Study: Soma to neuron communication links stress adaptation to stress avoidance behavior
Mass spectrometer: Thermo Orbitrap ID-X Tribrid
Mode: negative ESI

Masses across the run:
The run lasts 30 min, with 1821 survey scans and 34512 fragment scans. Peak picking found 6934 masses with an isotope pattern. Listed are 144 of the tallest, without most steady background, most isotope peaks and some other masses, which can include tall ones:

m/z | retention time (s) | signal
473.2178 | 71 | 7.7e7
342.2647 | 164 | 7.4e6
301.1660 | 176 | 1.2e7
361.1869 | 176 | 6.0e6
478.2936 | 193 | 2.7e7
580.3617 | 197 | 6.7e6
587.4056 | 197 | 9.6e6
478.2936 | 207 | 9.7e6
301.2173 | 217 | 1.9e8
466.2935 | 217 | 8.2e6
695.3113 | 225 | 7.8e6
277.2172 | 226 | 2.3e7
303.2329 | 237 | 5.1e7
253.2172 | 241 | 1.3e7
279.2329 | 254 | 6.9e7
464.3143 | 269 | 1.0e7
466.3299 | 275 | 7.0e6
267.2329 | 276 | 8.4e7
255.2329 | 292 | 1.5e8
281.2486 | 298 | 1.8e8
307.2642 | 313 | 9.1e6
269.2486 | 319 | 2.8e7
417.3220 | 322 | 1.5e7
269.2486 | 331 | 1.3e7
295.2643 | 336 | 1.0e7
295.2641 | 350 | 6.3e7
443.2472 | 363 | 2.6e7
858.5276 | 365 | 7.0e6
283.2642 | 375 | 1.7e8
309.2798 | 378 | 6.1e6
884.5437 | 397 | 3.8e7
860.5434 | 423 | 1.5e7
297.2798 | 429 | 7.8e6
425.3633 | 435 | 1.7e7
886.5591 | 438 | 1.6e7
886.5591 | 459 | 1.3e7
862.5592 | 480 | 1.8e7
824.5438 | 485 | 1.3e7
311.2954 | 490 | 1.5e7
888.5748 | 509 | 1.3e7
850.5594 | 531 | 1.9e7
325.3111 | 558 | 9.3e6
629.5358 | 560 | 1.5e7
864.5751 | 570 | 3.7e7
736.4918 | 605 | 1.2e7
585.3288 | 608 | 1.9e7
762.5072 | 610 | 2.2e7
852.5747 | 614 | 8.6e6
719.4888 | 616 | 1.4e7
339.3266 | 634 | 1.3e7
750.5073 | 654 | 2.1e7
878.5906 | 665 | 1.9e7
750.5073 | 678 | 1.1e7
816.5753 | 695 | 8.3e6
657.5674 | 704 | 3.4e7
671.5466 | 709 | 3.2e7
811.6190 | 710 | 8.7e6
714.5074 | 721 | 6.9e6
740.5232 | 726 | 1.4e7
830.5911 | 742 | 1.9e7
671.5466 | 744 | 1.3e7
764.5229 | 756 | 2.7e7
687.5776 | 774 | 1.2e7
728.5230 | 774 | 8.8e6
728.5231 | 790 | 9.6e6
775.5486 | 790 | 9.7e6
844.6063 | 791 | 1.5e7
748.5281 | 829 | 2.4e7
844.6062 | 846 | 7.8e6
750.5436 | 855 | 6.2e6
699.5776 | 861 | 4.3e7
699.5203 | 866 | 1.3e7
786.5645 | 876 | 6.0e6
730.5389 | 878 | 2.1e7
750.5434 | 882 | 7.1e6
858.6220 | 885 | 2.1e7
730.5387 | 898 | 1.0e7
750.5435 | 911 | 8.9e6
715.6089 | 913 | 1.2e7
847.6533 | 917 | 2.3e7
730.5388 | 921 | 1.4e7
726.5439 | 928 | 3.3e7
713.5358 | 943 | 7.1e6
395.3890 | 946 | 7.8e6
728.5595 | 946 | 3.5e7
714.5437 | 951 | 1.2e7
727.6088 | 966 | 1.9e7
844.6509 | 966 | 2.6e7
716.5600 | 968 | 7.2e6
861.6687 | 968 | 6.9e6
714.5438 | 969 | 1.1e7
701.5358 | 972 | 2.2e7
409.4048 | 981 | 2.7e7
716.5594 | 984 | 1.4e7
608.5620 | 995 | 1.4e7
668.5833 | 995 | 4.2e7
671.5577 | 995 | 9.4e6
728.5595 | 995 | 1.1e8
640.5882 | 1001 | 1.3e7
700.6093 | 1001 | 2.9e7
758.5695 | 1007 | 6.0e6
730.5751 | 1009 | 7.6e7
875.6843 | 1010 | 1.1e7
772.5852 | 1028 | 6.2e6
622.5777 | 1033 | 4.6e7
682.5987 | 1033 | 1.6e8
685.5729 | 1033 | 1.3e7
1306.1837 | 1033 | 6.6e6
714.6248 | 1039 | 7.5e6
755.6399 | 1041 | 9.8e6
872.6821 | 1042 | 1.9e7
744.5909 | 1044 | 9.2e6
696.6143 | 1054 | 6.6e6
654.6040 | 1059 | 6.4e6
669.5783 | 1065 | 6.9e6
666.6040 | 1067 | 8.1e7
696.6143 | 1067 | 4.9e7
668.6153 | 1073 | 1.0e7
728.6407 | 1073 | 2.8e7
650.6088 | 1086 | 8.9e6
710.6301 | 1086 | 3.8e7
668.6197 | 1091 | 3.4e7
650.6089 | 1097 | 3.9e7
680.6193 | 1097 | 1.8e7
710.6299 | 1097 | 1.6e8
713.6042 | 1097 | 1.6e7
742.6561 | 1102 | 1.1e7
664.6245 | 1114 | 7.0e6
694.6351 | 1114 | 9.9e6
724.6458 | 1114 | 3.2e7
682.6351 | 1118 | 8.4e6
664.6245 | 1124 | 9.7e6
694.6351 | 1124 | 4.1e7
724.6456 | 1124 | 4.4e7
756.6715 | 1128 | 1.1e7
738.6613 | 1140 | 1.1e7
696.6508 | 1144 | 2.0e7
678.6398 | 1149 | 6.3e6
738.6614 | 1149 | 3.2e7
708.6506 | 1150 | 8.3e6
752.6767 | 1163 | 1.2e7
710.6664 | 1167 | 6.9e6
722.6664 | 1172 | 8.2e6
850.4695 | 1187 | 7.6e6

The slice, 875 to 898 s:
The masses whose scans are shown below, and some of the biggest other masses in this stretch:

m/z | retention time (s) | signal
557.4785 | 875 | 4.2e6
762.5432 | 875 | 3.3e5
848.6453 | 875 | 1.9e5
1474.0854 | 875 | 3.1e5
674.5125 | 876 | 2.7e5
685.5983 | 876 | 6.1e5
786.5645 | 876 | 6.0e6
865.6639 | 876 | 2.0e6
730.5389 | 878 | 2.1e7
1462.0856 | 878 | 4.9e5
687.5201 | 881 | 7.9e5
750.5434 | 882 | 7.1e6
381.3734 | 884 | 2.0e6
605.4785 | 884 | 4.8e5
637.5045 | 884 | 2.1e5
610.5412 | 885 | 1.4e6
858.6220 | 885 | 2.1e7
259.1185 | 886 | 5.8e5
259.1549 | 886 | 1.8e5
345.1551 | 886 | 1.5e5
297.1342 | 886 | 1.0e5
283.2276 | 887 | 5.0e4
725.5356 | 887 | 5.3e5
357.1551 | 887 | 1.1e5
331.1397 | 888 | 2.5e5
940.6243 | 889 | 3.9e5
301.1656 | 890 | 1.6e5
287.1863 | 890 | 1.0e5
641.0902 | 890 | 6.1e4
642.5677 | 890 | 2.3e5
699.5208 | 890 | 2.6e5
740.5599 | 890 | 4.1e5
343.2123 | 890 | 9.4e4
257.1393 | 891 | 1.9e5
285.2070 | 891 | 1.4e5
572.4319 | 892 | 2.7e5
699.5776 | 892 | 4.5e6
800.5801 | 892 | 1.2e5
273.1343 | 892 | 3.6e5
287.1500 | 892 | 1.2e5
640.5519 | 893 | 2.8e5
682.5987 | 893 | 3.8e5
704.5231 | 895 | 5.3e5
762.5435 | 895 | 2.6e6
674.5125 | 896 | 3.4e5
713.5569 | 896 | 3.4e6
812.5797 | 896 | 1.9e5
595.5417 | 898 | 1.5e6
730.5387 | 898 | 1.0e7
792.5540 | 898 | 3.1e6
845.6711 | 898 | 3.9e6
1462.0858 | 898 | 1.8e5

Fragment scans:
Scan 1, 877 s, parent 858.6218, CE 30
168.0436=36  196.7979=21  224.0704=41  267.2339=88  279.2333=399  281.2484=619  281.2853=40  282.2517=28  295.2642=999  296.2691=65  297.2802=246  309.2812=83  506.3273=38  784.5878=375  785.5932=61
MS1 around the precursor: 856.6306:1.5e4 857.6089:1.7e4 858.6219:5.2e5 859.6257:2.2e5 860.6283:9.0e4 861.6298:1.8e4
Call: phosphatidylcholine; PC 37:2; C45H86NO8P; [M+CH3COO]-. Only the total of carbons and double bonds is known.
Peak assignments:
- 267.2339 C17H31O2-
- 279.2333 C18H31O2-
- 281.2484 C18H33O2-
- 295.2642 C19H35O2-
- 297.2802 C19H37O2-
- 784.5878 C44H83NO8P- (loss of C3H6O2)

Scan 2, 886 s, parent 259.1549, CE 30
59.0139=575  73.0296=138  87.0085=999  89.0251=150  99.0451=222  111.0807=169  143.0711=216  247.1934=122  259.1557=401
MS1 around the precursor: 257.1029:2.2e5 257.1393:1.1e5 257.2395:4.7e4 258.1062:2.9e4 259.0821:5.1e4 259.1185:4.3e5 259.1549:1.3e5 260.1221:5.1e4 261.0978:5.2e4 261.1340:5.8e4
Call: The ion is C13H23O5-. Estimated probability 1.00.
Peak assignments:
- 59.0139 C2H3O2-
- 73.0296 C3H5O2-
- 87.0085 C3H3O3-
- 89.0251 C3H5O3-
- 99.0451 C5H7O2-
- 111.0807 C7H11O-
- 143.0711 C7H11O3-
- 259.1557 precursor

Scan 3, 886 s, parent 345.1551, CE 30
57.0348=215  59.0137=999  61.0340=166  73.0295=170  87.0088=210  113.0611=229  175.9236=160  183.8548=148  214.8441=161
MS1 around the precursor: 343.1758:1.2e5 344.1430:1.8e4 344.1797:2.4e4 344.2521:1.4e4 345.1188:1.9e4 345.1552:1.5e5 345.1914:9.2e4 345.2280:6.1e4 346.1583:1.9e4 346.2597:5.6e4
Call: The ion is C16H25O8-. Estimated probability 0.97.
Peak assignments:
- 57.0348 C3H5O-
- 59.0137 C2H3O2-
- 73.0295 C3H5O2-
- 87.0088 C3H3O3-
- 113.0611 C6H9O2-

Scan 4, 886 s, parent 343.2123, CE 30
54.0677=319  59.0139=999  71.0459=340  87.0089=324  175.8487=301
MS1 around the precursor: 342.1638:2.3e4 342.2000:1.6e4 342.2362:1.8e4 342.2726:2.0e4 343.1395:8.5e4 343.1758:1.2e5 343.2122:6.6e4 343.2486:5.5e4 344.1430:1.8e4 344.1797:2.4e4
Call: The ion is C18H31O6-. Estimated probability 0.94.
Peak assignments:
- 59.0139 C2H3O2-
- 87.0089 C3H3O3-

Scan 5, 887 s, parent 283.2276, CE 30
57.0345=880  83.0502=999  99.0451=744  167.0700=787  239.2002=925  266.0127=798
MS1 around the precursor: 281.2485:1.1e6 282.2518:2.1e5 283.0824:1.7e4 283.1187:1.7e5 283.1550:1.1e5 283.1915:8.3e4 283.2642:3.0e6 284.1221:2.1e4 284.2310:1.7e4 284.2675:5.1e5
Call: The ion is C17H31O3-. Estimated probability 0.98.
Peak assignments:
- 57.0345 C3H5O-
- 83.0502 C5H7O-
- 99.0451 C5H7O2-

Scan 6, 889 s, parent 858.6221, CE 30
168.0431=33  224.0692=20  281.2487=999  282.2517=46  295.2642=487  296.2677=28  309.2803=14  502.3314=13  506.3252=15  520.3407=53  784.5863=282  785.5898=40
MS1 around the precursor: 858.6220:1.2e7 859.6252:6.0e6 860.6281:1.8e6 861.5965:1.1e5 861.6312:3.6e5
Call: Level 3: PC 18:1_19:1 | C45H86NO8P | [M+CH3COO]-.
Peak assignments:
- 281.2487 C18H33O2-
- 295.2642 C19H35O2-
- 520.3407 C26H51NO7P-
- 784.5863 C44H83NO8P- (loss of C3H6O2)

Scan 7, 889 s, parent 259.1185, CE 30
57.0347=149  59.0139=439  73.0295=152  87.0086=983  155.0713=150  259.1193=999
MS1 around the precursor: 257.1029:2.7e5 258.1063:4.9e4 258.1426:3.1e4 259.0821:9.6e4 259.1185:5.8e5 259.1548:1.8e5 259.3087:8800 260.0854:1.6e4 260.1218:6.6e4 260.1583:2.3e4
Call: The ion is C12H19O6-. Estimated probability 0.99.
Peak assignments:
- 57.0347 C3H5O-
- 59.0139 C2H3O2-
- 73.0295 C3H5O2-
- 87.0086 C3H3O3-
- 155.0713 C8H11O3-
- 259.1193 precursor

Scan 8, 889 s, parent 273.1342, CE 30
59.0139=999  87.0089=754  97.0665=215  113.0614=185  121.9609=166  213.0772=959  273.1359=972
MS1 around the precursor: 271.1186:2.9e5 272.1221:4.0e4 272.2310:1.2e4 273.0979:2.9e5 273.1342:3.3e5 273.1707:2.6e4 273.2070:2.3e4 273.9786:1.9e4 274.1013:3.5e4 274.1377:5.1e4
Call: The ion is C13H21O6-. Estimated probability 1.00.
Peak assignments:
- 59.0139 C2H3O2-
- 87.0089 C3H3O3-
- 97.0665 C6H9O-
- 113.0614 C6H9O2-
- 213.0772 C10H13O5- (loss of C3H8O)
- 273.1359 precursor

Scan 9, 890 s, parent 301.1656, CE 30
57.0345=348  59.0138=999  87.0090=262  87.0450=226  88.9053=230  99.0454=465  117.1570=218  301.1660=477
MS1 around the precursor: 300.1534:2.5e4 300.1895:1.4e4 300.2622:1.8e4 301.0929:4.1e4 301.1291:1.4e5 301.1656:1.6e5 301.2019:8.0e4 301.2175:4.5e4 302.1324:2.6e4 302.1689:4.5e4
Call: The ion is C15H25O6-. Estimated probability 0.99.
Peak assignments:
- 57.0345 C3H5O-
- 59.0138 C2H3O2-
- 87.0090 C3H3O3-
- 87.0450 C4H7O2-
- 99.0454 C5H7O2-
- 301.1660 precursor

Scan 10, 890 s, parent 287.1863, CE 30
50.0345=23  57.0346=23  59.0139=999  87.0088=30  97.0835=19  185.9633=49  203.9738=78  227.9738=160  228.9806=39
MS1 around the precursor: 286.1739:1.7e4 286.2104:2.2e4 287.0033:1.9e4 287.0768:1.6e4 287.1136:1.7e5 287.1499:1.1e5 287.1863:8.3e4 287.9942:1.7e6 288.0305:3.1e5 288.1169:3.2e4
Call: The ion is C15H27O5-. This ion alone may not settle the call. Estimated probability 0.94.
Peak assignments:
- 59.0139 C2H3O2-

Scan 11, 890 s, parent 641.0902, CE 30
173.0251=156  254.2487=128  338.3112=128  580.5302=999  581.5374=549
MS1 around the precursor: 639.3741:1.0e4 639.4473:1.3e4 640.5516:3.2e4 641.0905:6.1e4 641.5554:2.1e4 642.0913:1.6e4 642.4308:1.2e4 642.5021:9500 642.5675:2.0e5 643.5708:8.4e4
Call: Likely inorganic or metal-containing ion. Estimated probability 0.65.

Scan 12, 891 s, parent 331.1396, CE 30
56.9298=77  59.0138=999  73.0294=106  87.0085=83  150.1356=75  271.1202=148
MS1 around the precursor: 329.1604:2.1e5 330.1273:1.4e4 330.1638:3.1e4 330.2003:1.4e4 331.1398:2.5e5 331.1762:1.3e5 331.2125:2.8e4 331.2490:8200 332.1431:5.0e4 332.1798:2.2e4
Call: The ion is C15H23O8-. Estimated probability 0.99.
Peak assignments:
- 59.0138 C2H3O2-
- 73.0294 C3H5O2-
- 87.0085 C3H3O3-

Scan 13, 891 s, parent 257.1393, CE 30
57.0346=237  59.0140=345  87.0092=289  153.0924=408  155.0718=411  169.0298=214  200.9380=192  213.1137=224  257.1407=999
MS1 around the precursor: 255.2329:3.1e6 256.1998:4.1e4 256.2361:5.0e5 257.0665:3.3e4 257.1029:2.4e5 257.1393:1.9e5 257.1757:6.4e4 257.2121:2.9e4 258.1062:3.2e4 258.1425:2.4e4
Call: The ion is C13H21O5-. Estimated probability 1.00.
Peak assignments:
- 57.0346 C3H5O-
- 59.0140 C2H3O2-
- 87.0092 C3H3O3-
- 153.0924 C9H13O2-
- 155.0718 C8H11O3-
- 213.1137 C11H17O4- (loss of C2H4O)
- 257.1407 precursor

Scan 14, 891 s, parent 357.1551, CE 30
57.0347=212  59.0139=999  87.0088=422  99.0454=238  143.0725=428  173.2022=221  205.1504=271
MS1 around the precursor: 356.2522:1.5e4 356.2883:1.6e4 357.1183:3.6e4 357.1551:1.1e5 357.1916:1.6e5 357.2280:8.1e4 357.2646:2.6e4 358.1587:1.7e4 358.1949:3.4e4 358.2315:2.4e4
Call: The ion is C17H25O8-. Estimated probability 0.96.
Peak assignments:
- 57.0347 C3H5O-
- 59.0139 C2H3O2-
- 87.0088 C3H3O3-
- 99.0454 C5H7O2-

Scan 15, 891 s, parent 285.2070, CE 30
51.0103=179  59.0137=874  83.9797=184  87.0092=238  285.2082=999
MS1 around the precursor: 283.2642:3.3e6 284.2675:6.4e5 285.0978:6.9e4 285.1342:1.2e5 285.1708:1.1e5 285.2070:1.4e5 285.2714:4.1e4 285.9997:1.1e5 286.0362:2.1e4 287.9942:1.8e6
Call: The ion is C16H29O4-. Estimated probability 0.97.
Peak assignments:
- 59.0137 C2H3O2-
- 87.0092 C3H3O3-
- 285.2082 precursor

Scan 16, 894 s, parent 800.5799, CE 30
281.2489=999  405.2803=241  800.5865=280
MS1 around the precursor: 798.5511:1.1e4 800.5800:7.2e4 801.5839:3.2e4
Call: The ion is C44H83NO9P-. Estimated probability 0.95.
Peak assignments:
- 281.2489 C18H33O2-
- 405.2803 C28H37O2-
- 800.5865 precursor

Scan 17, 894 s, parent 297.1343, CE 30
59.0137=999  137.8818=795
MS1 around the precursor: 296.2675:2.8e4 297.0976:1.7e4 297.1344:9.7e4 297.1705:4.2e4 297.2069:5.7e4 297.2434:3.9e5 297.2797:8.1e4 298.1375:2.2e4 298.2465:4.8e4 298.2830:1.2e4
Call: Tentative composition C15H21O6-. A better scan would help confirm this. Estimated probability 0.71. The spectrum may be mixed.
Peak assignments:
- 59.0137 C2H3O2-

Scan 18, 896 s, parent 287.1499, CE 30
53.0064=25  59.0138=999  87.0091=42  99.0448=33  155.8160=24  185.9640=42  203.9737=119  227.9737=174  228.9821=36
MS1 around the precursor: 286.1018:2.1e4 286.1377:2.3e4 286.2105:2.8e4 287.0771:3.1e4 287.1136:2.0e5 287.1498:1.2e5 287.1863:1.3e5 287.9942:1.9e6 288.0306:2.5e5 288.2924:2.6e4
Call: Tentative composition C14H23O6-. Estimated probability 0.57. The spectrum may be mixed.
Peak assignments:
- 59.0138 C2H3O2-
- 87.0091 C3H3O3-

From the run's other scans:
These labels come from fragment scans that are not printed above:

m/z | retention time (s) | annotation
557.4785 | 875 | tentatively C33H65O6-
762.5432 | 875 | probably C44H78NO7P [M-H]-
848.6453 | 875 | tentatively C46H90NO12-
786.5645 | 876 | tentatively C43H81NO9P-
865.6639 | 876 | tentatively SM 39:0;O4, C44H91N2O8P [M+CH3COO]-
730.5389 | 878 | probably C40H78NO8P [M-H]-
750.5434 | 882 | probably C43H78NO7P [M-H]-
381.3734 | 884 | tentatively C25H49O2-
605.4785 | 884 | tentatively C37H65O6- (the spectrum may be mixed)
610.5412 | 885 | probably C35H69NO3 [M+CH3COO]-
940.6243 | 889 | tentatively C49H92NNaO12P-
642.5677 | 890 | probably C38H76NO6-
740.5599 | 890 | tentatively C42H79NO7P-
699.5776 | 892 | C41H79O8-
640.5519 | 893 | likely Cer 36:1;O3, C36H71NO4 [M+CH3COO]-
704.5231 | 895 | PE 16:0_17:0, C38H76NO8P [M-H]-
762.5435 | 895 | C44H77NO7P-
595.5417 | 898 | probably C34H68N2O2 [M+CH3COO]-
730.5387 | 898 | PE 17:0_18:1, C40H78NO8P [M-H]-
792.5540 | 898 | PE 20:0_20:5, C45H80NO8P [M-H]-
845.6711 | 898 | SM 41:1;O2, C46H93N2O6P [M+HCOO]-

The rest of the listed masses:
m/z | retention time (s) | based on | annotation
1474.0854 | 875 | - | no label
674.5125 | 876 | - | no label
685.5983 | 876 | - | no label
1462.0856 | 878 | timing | probably [2M-H]- of the molecule that gives 730.5389 (C40H78NO8P)
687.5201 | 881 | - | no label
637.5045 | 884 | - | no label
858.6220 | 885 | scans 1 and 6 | PC 37:2, C45H86NO8P [M+CH3COO]-
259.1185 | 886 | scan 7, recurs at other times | C12H19O6- (perhaps background, or a peak's tail)
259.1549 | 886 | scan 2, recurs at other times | C13H23O5- (perhaps background, or a peak's tail)
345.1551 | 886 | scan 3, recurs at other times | C16H25O8- (perhaps background, or a peak's tail)
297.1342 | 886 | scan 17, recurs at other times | tentatively C15H21O6- (the spectrum may be mixed) (perhaps background, or a peak's tail)
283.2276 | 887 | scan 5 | C17H31O3-
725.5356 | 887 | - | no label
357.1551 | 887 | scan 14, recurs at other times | C17H25O8- (perhaps background, or a peak's tail)
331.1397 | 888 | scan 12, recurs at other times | C15H23O8- (perhaps background, or a peak's tail)
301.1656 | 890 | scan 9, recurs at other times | C15H25O6- (perhaps background, or a peak's tail)
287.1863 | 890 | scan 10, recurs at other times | probably C15H27O5- (perhaps background, or a peak's tail)
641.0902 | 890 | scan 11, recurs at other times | probably an inorganic or metal-containing ion (perhaps background, or a peak's tail)
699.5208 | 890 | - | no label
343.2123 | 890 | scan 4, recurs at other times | C18H31O6- (perhaps background, or a peak's tail)
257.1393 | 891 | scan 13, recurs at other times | C13H21O5- (perhaps background, or a peak's tail)
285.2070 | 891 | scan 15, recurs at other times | C16H29O4- (perhaps background, or a peak's tail)
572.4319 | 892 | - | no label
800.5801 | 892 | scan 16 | C44H83NO9P-
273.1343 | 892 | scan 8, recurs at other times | C13H21O6- (perhaps background, or a peak's tail)
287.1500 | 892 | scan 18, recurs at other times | tentatively C14H23O6- (the spectrum may be mixed) (perhaps background, or a peak's tail)
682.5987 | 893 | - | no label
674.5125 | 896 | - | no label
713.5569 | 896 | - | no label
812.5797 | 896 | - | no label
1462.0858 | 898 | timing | probably [2M-H]- of the molecule that gives 730.5387 (PE 17:0_18:1)

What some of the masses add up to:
- At 878 s, 2 masses probably come from one molecule, C40H78NO8P: 730.5389 [M-H]- and 1462.0856 [2M-H]-.
- At 898 s, 2 masses probably come from one molecule, PE 17:0_18:1 (C40H78NO8P): 730.5387 [M-H]- and 1462.0858 [2M-H]-.